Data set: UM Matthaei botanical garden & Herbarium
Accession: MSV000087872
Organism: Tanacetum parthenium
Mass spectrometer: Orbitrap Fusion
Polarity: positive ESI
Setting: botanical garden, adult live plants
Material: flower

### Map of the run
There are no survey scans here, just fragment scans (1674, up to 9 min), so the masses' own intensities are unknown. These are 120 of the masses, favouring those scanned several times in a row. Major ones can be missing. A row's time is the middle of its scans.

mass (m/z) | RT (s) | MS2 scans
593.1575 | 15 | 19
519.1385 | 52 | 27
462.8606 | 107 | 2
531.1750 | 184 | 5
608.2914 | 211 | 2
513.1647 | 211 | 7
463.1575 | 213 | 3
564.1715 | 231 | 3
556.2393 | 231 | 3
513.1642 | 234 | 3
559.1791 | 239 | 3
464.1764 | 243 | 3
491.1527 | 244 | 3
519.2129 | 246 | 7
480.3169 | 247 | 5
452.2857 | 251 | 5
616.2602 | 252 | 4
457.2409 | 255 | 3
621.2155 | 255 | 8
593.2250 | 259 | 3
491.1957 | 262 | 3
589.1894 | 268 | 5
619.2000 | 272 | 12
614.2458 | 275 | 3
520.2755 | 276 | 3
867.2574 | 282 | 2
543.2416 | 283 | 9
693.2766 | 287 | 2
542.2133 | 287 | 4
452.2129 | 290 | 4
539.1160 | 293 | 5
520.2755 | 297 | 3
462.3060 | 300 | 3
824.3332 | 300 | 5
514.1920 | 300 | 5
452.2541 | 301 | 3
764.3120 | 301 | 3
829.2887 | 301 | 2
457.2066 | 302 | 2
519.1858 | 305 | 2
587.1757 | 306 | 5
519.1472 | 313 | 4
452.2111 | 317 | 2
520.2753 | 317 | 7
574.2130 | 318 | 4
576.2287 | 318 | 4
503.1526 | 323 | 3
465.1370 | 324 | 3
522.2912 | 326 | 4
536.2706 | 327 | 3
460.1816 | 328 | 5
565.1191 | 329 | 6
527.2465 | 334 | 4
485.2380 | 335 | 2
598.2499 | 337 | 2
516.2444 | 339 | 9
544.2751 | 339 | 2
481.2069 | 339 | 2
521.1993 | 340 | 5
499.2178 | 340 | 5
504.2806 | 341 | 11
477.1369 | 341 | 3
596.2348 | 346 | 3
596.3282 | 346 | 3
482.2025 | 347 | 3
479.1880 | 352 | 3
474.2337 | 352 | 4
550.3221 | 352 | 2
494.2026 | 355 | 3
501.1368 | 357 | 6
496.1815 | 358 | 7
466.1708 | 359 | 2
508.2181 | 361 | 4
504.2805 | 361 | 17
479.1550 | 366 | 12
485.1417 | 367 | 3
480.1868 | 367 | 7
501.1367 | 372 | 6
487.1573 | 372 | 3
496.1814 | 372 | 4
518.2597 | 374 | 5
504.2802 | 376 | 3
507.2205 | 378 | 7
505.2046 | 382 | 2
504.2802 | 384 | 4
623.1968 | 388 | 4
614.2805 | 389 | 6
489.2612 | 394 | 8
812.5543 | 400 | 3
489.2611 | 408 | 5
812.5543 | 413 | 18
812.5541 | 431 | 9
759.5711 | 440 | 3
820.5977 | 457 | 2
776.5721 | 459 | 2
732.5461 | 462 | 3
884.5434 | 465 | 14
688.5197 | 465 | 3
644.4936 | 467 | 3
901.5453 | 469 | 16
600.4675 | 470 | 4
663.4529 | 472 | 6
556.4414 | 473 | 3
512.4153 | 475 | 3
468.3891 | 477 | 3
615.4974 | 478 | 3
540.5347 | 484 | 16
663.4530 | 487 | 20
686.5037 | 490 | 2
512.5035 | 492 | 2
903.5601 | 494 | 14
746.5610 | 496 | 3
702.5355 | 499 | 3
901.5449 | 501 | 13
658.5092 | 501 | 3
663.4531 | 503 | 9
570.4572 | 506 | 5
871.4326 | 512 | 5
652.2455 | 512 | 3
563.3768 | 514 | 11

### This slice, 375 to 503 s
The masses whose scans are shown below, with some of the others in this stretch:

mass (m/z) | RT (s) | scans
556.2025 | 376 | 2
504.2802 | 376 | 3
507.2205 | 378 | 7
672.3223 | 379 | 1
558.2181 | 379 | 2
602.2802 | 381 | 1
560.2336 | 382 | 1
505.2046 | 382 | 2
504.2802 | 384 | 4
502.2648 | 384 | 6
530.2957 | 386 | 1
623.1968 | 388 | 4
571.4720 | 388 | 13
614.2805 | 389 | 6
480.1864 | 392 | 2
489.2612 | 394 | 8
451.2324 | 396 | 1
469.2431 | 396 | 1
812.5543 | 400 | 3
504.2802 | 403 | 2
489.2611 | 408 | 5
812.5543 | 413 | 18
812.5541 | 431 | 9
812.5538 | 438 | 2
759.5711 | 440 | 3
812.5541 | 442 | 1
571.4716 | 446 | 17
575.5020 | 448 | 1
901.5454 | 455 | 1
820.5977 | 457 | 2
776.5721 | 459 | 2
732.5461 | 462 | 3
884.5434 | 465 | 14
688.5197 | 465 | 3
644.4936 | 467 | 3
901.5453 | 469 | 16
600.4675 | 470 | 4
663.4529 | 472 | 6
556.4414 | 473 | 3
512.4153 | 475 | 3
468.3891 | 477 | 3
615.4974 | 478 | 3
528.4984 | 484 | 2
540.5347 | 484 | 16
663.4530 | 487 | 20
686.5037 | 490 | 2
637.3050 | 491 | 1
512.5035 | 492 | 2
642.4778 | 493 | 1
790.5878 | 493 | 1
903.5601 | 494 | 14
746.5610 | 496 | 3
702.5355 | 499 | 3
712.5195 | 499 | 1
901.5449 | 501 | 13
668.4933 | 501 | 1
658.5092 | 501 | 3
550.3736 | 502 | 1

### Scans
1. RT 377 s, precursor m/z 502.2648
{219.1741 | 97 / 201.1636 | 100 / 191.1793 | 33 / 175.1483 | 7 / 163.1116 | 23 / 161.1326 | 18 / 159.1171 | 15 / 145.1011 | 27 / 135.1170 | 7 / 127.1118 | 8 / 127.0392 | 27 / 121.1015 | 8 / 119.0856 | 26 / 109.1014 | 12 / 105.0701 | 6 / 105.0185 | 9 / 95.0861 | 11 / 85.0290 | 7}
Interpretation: Likely formula C24H36O10 ([M+NH4]+, ion C24H40NO10+). (p = 0.97). Likely class: Prenol lipids.
Assigned peaks: 219.1741 C15H23O+; 201.1636 C15H21+; 191.1793 C14H23+; 175.1483 C13H19+; 163.1116 C11H15O+; 161.1326 C12H17+; 159.1171 C12H15+; 145.1011 C11H13+; 135.1170 C10H15+; 127.1118 C8H15O+; 127.0392 C6H7O3+; 121.1015 C9H13+; 119.0856 C9H11+; 109.1014 C8H13+; 105.0701 C8H9+; 105.0185 C3H5O4+; 95.0861 C7H11+; 85.0290 C4H5O2+

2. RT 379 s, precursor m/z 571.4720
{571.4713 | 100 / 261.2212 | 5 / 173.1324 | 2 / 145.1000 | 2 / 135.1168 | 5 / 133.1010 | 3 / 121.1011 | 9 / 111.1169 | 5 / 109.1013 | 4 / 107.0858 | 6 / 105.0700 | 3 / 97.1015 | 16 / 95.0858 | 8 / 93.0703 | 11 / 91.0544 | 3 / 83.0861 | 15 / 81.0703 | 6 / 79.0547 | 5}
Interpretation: Best ion formula, uncertain: C37H63O4+.
Assigned peaks: 571.4713 C37H63O4+ (precursor); 261.2212 C18H29O+; 173.1324 C13H17+; 135.1168 C10H15+; 133.1010 C10H13+; 121.1011 C9H13+; 111.1169 C8H15+; 109.1013 C8H13+; 107.0858 C8H11+; 105.0700 C8H9+; 97.1015 C7H13+; 95.0858 C7H11+; 93.0703 C7H9+; 91.0544 C7H7+; 83.0861 C6H11+; 81.0703 C6H9+; 79.0547 C6H7+

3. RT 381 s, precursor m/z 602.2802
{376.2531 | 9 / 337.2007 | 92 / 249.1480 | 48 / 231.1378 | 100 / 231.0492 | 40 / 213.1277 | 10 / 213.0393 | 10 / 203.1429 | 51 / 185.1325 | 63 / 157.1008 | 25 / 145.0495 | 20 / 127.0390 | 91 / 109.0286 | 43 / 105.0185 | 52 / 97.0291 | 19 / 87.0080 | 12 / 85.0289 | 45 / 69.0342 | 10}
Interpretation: Likely formula C28H40O13 ([M+NH4]+, ion C28H44NO13+). (p = 0.98). Likely class: Prenol lipids.
Assigned peaks: 337.2007 C19H29O5+; 249.1480 C15H21O3+; 231.1378 C15H19O2+; 231.0492 C9H11O7+; 213.1277 C15H17O+; 213.0393 C9H9O6+; 203.1429 C14H19O+; 185.1325 C14H17+; 157.1008 C12H13+; 145.0495 C6H9O4+; 127.0390 C6H7O3+; 109.0286 C6H5O2+; 105.0185 C3H5O4+; 97.0291 C5H5O2+; 87.0080 C3H3O3+; 85.0289 C4H5O2+; 69.0342 C4H5O+

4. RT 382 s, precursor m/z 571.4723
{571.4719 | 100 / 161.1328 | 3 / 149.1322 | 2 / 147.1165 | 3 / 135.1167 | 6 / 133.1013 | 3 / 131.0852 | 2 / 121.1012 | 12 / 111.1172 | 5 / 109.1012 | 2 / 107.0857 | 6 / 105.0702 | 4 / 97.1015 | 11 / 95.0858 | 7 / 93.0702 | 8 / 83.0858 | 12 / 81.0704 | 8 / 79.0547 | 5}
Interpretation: Best ion formula, uncertain: C37H63O4+.
Assigned peaks: 571.4719 C37H63O4+ (precursor); 161.1328 C12H17+; 149.1322 C11H17+; 147.1165 C11H15+; 135.1167 C10H15+; 133.1013 C10H13+; 131.0852 C10H11+; 121.1012 C9H13+; 111.1172 C8H15+; 109.1012 C8H13+; 107.0857 C8H11+; 105.0702 C8H9+; 97.1015 C7H13+; 95.0858 C7H11+; 93.0702 C7H9+; 83.0858 C6H11+; 81.0704 C6H9+; 79.0547 C6H7+

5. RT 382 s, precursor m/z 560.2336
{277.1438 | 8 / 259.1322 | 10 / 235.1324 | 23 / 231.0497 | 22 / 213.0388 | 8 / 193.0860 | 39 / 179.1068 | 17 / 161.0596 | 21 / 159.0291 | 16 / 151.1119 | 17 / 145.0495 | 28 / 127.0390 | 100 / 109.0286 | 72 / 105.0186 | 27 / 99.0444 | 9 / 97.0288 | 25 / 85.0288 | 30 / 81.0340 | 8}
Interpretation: Likely formula C25H34O13 ([M+NH4]+, ion C25H38NO13+). (p = 0.97).
Assigned peaks: 277.1438 C16H21O4+; 259.1322 C16H19O3+; 235.1324 C14H19O3+; 231.0497 C9H11O7+; 213.0388 C9H9O6+; 193.0860 C11H13O3+; 179.1068 C11H15O2+; 161.0596 C10H9O2+; 159.0291 C6H7O5+; 151.1119 C10H15O+; 145.0495 C6H9O4+; 127.0390 C6H7O3+; 109.0286 C6H5O2+; 105.0186 C3H5O4+; 99.0444 C5H7O2+; 97.0288 C5H5O2+; 85.0288 C4H5O2+; 81.0340 C5H5O+

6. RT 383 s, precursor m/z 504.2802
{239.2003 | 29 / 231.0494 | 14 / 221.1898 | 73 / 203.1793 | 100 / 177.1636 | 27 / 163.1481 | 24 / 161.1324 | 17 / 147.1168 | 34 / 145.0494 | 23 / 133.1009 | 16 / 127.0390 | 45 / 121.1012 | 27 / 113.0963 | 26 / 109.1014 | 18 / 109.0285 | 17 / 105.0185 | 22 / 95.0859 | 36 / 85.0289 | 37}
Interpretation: Likely formula C24H38O10 ([M+NH4]+, ion C24H42NO10+). (p = 0.96).
Assigned peaks: 239.2003 C15H27O2+; 231.0494 C9H11O7+; 221.1898 C15H25O+; 203.1793 C15H23+; 177.1636 C13H21+; 163.1481 C12H19+; 161.1324 C12H17+; 147.1168 C11H15+; 145.0494 C6H9O4+; 133.1009 C10H13+; 127.0390 C6H7O3+; 121.1012 C9H13+; 113.0963 C7H13O+; 109.1014 C8H13+; 109.0285 C6H5O2+; 105.0185 C3H5O4+; 95.0859 C7H11+; 85.0289 C4H5O2+

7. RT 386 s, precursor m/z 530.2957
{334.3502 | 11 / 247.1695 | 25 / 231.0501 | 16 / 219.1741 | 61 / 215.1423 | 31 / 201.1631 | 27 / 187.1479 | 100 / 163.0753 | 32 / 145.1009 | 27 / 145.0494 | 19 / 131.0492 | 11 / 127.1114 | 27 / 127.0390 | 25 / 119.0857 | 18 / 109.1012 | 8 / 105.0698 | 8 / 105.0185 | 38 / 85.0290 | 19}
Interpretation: Best ion formula, uncertain: C26H44NO10+. (p = 0.80).
Assigned peaks: 247.1695 C16H23O2+; 231.0501 C9H11O7+; 219.1741 C15H23O+; 215.1423 C15H19O+; 201.1631 C15H21+; 187.1479 C14H19+; 163.0753 C10H11O2+; 145.1009 C11H13+; 145.0494 C6H9O4+; 131.0492 C9H7O+; 127.1114 C8H15O+; 127.0390 C6H7O3+; 119.0857 C9H11+; 109.1012 C8H13+; 105.0698 C8H9+; 105.0185 C3H5O4+; 85.0290 C4H5O2+

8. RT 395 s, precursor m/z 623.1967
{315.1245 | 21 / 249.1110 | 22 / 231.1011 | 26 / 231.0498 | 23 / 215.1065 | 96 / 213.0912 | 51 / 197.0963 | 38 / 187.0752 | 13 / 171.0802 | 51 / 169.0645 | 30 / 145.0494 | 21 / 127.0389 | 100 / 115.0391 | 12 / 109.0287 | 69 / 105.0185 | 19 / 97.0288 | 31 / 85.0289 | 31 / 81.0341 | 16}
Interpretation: Best ion formula, uncertain: C29H35O15+. (p = 0.77).
Assigned peaks: 315.1245 C18H19O5+; 231.1011 C14H15O3+; 231.0498 C9H11O7+; 215.1065 C14H15O2+; 213.0912 C14H13O2+; 197.0963 C14H13O+; 187.0752 C12H11O2+; 171.0802 C12H11O+; 169.0645 C12H9O+; 145.0494 C6H9O4+; 127.0389 C6H7O3+; 115.0391 C5H7O3+; 109.0287 C6H5O2+; 105.0185 C3H5O4+; 97.0288 C5H5O2+; 85.0289 C4H5O2+; 81.0341 C5H5O+

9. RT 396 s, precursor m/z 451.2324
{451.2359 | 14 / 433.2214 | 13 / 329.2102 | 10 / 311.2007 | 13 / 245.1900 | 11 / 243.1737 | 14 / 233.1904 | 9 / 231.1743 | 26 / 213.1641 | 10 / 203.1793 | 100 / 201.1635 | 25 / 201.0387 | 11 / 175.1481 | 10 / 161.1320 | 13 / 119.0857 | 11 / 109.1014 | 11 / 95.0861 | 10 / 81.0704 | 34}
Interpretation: Best ion formula, uncertain: C24H35O8+. (p = 0.77).
Assigned peaks: 451.2359 C24H35O8+ (precursor); 433.2214 C24H33O7+ (loss of H2O); 329.2102 C21H29O3+ (loss of C3H6O5); 311.2007 C21H27O2+ (loss of C3H8O6); 245.1900 C17H25O+; 243.1737 C17H23O+; 233.1904 C16H25O+; 231.1743 C16H23O+; 213.1641 C16H21+; 203.1793 C15H23+; 201.1635 C15H21+; 201.0387 C8H9O6+; 175.1481 C13H19+; 161.1320 C12H17+; 119.0857 C9H11+; 109.1014 C8H13+; 95.0861 C7H11+; 81.0704 C6H9+

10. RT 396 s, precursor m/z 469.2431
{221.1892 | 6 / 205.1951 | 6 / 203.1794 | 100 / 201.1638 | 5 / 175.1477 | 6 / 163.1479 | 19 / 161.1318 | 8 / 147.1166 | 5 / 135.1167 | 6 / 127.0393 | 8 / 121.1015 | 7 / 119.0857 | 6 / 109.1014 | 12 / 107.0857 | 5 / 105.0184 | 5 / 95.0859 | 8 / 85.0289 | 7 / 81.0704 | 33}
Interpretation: Ion formula C24H37O9+; adduct and structure open. (p = 0.99).
Assigned peaks: 221.1892 C15H25O+; 205.1951 C15H25+; 203.1794 C15H23+; 201.1638 C15H21+; 175.1477 C13H19+; 163.1479 C12H19+; 161.1318 C12H17+; 147.1166 C11H15+; 135.1167 C10H15+; 127.0393 C6H7O3+; 121.1015 C9H13+; 119.0857 C9H11+; 109.1014 C8H13+; 107.0857 C8H11+; 105.0184 C3H5O4+; 95.0859 C7H11+; 85.0289 C4H5O2+; 81.0704 C6H9+

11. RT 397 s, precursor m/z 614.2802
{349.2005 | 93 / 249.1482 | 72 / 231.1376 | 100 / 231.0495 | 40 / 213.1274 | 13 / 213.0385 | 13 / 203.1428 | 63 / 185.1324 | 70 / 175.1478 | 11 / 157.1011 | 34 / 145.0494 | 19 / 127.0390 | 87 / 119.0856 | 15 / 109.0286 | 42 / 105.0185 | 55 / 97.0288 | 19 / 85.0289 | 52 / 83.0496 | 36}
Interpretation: Likely formula C29H40O13 ([M+NH4]+, ion C29H44NO13+). (p = 0.99).
Assigned peaks: 349.2005 C20H29O5+; 249.1482 C15H21O3+; 231.1376 C15H19O2+; 231.0495 C9H11O7+; 213.1274 C15H17O+; 213.0385 C9H9O6+; 203.1428 C14H19O+; 185.1324 C14H17+; 175.1478 C13H19+; 157.1011 C12H13+; 145.0494 C6H9O4+; 127.0390 C6H7O3+; 119.0856 C9H11+; 109.0286 C6H5O2+; 105.0185 C3H5O4+; 97.0288 C5H5O2+; 85.0289 C4H5O2+; 83.0496 C5H7O+

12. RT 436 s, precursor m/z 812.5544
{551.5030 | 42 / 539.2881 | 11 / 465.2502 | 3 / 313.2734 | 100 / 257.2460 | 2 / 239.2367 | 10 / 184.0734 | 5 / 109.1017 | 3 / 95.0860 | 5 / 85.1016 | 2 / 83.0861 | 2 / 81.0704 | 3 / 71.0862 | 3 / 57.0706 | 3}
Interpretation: sulfoquinovosyldiacylglycerol; SQDG 16:0_16:0; C41H78O12S; [M+NH4]+.
Assigned peaks: 551.5030 C35H67O4+; 539.2881 C25H47O10S+; 313.2734 C19H37O3+; 239.2367 C16H31O+; 95.0860 C7H11+

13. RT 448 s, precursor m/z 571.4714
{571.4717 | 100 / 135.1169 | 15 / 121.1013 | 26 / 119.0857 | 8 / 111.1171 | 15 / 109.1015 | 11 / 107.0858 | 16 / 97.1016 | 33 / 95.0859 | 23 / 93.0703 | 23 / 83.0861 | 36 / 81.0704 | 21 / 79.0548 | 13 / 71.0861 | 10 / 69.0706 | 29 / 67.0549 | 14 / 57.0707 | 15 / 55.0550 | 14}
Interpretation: Ion formula C37H63O4+; adduct and structure open. (p = 0.99). Likely class: Glycerolipids.
Assigned peaks: 571.4717 C37H63O4+ (precursor); 135.1169 C10H15+; 121.1013 C9H13+; 119.0857 C9H11+; 111.1171 C8H15+; 109.1015 C8H13+; 107.0858 C8H11+; 97.1016 C7H13+; 95.0859 C7H11+; 93.0703 C7H9+; 83.0861 C6H11+; 81.0704 C6H9+; 79.0548 C6H7+; 71.0861 C5H11+; 69.0706 C5H9+; 67.0549 C5H7+; 57.0707 C4H9+; 55.0550 C4H7+

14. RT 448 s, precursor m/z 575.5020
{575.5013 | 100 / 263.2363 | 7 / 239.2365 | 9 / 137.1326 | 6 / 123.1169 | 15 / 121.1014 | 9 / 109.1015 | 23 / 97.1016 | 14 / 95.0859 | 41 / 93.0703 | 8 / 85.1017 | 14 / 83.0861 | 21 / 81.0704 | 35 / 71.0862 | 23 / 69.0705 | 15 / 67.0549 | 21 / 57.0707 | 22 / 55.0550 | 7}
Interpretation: Likely formula C37H68O5 ([M+H-H2O]+, ion C37H67O4+). (p = 0.95). Likely class: Glycerolipids.
Assigned peaks: 575.5013 C37H67O4+ (precursor); 263.2363 C18H31O+; 239.2365 C16H31O+; 137.1326 C10H17+; 123.1169 C9H15+; 121.1014 C9H13+; 109.1015 C8H13+; 97.1016 C7H13+; 95.0859 C7H11+; 93.0703 C7H9+; 85.1017 C6H13+; 83.0861 C6H11+; 81.0704 C6H9+; 71.0862 C5H11+; 69.0705 C5H9+; 67.0549 C5H7+; 57.0707 C4H9+; 55.0550 C4H7+

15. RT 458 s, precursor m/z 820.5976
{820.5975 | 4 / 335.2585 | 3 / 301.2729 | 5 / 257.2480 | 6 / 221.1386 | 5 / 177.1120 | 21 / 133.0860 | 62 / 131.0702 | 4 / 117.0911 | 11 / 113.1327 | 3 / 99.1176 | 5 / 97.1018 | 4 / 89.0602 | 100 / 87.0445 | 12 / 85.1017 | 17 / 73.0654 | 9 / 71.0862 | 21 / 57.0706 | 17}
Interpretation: Likely formula C40H82O15 ([M+NH4]+, ion C40H86NO15+). (p = 0.87).
Assigned peaks: 820.5975 C40H86NO15+ (precursor); 301.2729 C18H37O3+; 257.2480 C16H33O2+; 221.1386 C10H21O5+; 177.1120 C8H17O4+; 133.0860 C6H13O3+; 117.0911 C6H13O2+; 99.1176 C7H15+; 89.0602 C4H9O2+; 87.0445 C4H7O2+; 85.1017 C6H13+; 73.0654 C4H9O+; 71.0862 C5H11+; 57.0706 C4H9+

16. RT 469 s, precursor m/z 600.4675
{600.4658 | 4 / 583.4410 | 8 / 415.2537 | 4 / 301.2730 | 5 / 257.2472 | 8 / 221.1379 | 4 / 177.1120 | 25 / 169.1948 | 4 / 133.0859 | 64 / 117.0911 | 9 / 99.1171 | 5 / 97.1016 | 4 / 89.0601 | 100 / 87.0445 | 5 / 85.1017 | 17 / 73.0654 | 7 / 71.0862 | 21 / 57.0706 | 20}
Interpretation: Putatively Polidocanol (C30H62O10, [M+NH4]+): CCCCCCCCCCCCOCCOCCOCCOCCOCCOCCOCCOCCOCCO Chain isomers are possible. Belongs to Organooxygen compounds.
Assigned peaks: 600.4658 C30H66NO10+ (precursor); 583.4410 C30H63O10+ (loss of NH3); 415.2537 C18H39O10+ (loss of C12H27N); 301.2730 C18H37O3+; 257.2472 C16H33O2+; 221.1379 C10H21O5+; 177.1120 C8H17O4+; 169.1948 C12H25+; 133.0859 C6H13O3+; 117.0911 C6H13O2+; 99.1171 C7H15+; 97.1016 C7H13+; 89.0601 C4H9O2+; 87.0445 C4H7O2+; 85.1017 C6H13+; 73.0654 C4H9O+; 71.0862 C5H11+; 57.0706 C4H9+

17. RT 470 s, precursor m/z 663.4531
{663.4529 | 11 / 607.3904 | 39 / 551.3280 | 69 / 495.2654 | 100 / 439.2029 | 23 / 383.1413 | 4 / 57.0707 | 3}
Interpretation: Putatively Tris(2,4-di-tert-butylphenyl)phosphate (C42H63O4P, [M+H]+): CC(C)(C)c1ccc(OP(=O)(Oc2ccc(C(C)(C)C)cc2C(C)(C)C)Oc2ccc(C(C)(C)C)cc2C(C)(C)C)c(C(C)(C)C)c1. Class: Organic phosphoric acids and derivatives.
Assigned peaks: 663.4529 C42H64O4P+ (precursor); 607.3904 C38H56O4P+ (loss of C4H8); 551.3280 C34H48O4P+ (loss of C8H16); 495.2654 C30H40O4P+ (loss of C12H24); 439.2029 C26H32O4P+; 383.1413 C22H24O4P+

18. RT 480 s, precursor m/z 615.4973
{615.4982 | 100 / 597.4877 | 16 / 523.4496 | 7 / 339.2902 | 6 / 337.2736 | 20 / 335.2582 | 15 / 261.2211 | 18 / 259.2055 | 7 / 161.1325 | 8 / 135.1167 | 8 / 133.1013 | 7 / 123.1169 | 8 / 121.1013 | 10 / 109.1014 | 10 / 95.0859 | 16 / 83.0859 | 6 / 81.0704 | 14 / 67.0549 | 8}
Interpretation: Likely formula C39H66O5 ([M+H]+, ion C39H67O5+). (p = 0.96). Likely class: Glycerolipids.
Assigned peaks: 615.4982 C39H67O5+ (precursor); 597.4877 C39H65O4+ (loss of H2O); 523.4496 C36H59O2+ (loss of C3H8O3); 339.2902 C21H39O3+; 337.2736 C21H37O3+; 335.2582 C21H35O3+; 261.2211 C18H29O+; 259.2055 C18H27O+; 161.1325 C12H17+; 135.1167 C10H15+; 133.1013 C10H13+; 123.1169 C9H15+; 121.1013 C9H13+; 109.1014 C8H13+; 95.0859 C7H11+; 83.0859 C6H11+; 81.0704 C6H9+; 67.0549 C5H7+

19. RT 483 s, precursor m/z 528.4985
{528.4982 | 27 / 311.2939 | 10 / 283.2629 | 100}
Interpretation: Ion formula C32H66NO4+; adduct and structure open. (p = 0.96).
Assigned peaks: 528.4982 C32H66NO4+ (precursor); 311.2939 C20H39O2+; 283.2629 C18H35O2+

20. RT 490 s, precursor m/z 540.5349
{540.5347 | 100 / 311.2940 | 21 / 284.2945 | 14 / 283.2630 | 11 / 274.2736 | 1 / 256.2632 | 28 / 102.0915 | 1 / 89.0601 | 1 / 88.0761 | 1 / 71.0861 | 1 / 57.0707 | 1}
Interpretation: Ion formula C34H70NO3+; adduct and structure open. (p = 0.99).
Assigned peaks: 540.5347 C34H70NO3+ (precursor); 311.2940 C20H39O2+; 284.2945 C18H38NO+; 283.2630 C18H35O2+; 274.2736 C16H36NO2+; 256.2632 C16H34NO+

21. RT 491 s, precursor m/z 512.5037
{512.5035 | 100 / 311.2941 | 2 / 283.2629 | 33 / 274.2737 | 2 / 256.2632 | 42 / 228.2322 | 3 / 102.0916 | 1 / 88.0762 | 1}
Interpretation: Ion formula C32H66NO3+; adduct and structure open. (p = 0.99).
Assigned peaks: 512.5035 C32H66NO3+ (precursor); 311.2941 C20H39O2+; 283.2629 C18H35O2+; 274.2737 C16H36NO2+; 256.2632 C16H34NO+; 228.2322 C14H30NO+

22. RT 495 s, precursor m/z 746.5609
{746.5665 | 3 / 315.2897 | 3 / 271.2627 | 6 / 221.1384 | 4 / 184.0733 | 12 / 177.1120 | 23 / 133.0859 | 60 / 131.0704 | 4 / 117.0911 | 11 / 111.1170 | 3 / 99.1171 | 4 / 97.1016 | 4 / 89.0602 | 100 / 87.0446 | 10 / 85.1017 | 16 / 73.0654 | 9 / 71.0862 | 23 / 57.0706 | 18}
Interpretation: Likely formula C37H76O13 ([M+NH4]+, ion C37H80NO13+). (p = 0.96). Likely class: Organooxygen compounds.
Assigned peaks: 746.5665 C37H80NO13+ (precursor); 271.2627 C17H35O2+; 221.1384 C10H21O5+; 177.1120 C8H17O4+; 133.0859 C6H13O3+; 117.0911 C6H13O2+; 97.1016 C7H13+; 89.0602 C4H9O2+; 87.0446 C4H7O2+; 85.1017 C6H13+; 73.0654 C4H9O+; 71.0862 C5H11+; 57.0706 C4H9+

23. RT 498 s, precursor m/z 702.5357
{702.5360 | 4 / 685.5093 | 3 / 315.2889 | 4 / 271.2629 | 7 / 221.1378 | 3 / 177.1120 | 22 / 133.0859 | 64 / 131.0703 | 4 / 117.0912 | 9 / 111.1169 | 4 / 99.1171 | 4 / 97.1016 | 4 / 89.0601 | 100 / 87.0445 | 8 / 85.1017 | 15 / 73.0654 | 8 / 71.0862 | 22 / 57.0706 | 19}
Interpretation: Likely formula C35H72O12 ([M+NH4]+, ion C35H76NO12+). (p = 0.95). Likely class: Organooxygen compounds.
Assigned peaks: 702.5360 C35H76NO12+ (precursor); 315.2889 C19H39O3+; 271.2629 C17H35O2+; 177.1120 C8H17O4+; 133.0859 C6H13O3+; 117.0912 C6H13O2+; 97.1016 C7H13+; 89.0601 C4H9O2+; 87.0445 C4H7O2+; 85.1017 C6H13+; 73.0654 C4H9O+; 71.0862 C5H11+; 57.0706 C4H9+

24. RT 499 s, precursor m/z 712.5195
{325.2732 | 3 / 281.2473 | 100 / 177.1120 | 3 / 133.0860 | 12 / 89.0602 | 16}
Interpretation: Likely formula C36H70O12 ([M+NH4]+, ion C36H74NO12+). (p = 0.97). Likely class: Fatty Acyls.
Ranked candidates for C36H70O12 [M+NH4]+: CCCCCCC(O)CC=CCCCCCCCC(=O)OCCOCCOCCOCCOCCOCCOCCOCCOCCO (in silico) (0.07); CCCCCCC=CCCCCCCCC(=O)OCCOCCOCCOCCOCCOCCOCCOCCOCCOCCO (in silico) (0.03); not listed (0.90)
Assigned peaks: 281.2473 C18H33O2+; 133.0860 C6H13O3+; 89.0602 C4H9O2+

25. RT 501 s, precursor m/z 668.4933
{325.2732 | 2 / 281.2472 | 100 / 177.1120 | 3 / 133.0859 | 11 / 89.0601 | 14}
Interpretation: Likely formula C34H66O11 ([M+NH4]+, ion C34H70NO11+). (p = 0.95).
Assigned peaks: 281.2472 C18H33O2+; 133.0859 C6H13O3+; 89.0601 C4H9O2+

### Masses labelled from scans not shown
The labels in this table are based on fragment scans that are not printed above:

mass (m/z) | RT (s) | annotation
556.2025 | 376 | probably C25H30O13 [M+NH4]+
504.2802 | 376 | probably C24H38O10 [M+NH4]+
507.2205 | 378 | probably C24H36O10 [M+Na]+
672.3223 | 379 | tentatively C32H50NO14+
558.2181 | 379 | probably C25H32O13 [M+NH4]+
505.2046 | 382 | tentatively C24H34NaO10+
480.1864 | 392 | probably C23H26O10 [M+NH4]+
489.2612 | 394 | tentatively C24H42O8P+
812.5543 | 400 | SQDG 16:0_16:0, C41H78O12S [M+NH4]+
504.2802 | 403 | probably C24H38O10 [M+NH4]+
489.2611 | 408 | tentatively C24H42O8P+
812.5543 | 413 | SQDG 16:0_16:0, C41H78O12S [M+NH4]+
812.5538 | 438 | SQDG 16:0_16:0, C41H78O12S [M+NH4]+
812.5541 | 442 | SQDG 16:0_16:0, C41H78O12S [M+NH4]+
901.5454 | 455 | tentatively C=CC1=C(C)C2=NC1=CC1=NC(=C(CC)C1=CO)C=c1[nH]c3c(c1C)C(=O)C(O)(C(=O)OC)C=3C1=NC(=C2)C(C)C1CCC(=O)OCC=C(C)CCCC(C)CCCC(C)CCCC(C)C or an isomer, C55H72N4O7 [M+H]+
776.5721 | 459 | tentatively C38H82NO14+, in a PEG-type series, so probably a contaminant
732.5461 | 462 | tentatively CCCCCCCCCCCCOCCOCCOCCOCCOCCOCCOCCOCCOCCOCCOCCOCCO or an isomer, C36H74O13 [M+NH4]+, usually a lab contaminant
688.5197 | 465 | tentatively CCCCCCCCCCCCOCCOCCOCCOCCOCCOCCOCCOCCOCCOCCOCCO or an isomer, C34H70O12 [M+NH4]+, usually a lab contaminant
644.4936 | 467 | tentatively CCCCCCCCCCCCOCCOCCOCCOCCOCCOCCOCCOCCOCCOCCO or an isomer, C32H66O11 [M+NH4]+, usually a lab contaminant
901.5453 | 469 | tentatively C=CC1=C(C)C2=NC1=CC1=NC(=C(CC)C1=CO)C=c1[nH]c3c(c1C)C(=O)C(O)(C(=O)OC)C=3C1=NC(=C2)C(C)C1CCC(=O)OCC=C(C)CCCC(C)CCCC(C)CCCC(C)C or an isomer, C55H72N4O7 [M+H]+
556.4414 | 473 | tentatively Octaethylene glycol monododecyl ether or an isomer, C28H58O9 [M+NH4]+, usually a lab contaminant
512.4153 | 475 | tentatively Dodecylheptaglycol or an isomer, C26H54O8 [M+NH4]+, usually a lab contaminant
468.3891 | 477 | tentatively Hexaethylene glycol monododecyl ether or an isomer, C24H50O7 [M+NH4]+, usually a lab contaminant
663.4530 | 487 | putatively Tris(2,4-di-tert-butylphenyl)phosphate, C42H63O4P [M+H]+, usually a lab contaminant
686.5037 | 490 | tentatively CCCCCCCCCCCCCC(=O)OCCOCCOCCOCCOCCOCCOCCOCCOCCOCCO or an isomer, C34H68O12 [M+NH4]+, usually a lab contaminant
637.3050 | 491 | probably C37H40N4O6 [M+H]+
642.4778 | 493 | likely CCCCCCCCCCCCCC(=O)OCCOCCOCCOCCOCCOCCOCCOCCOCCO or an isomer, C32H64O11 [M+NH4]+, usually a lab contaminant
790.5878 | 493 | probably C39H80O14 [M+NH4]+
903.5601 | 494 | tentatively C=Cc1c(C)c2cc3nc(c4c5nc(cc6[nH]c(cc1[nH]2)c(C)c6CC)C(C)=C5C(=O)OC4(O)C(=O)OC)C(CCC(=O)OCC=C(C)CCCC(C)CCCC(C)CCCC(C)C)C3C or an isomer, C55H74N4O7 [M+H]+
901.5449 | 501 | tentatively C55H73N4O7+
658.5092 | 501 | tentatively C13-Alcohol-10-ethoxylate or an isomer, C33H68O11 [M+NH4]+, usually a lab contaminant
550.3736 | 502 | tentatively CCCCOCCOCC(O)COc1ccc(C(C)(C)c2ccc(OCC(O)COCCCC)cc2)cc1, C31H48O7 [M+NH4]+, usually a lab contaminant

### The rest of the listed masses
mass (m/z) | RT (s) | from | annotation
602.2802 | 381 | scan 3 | probably C28H40O13 [M+NH4]+
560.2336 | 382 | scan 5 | probably C25H34O13 [M+NH4]+
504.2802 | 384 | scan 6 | probably C24H38O10 [M+NH4]+
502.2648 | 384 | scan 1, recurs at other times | probably C24H36O10 [M+NH4]+ (perhaps background, or a peak's tail)
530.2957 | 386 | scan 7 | tentatively C26H44NO10+
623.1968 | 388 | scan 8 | tentatively C29H35O15+
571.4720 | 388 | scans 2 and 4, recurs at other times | tentatively C37H63O4+ (perhaps background, or a peak's tail)
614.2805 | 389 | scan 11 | probably C29H40O13 [M+NH4]+
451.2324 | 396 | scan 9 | tentatively C24H35O8+
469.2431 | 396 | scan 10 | C24H37O9+
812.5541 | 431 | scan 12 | SQDG 16:0_16:0, C41H78O12S [M+NH4]+
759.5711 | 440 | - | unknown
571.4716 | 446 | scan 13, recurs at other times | C37H63O4+ (perhaps background, or a peak's tail)
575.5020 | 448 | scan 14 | probably C37H68O5 [M+H-H2O]+
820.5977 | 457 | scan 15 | probably C40H82O15 [M+NH4]+, in a PEG-type series, so probably a contaminant
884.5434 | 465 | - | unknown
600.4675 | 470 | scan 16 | putatively Polidocanol or an isomer, C30H62O10 [M+NH4]+, usually a lab contaminant
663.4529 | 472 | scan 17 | putatively Tris(2,4-di-tert-butylphenyl)phosphate, C42H63O4P [M+H]+, usually a lab contaminant
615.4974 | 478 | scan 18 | probably C39H66O5 [M+H]+
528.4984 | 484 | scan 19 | C32H66NO4+
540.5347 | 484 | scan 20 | C34H70NO3+
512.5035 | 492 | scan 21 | C32H66NO3+
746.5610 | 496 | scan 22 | probably C37H76O13 [M+NH4]+
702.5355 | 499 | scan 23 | probably C35H72O12 [M+NH4]+
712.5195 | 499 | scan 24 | probably C36H70O12 [M+NH4]+
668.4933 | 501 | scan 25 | probably C34H66O11 [M+NH4]+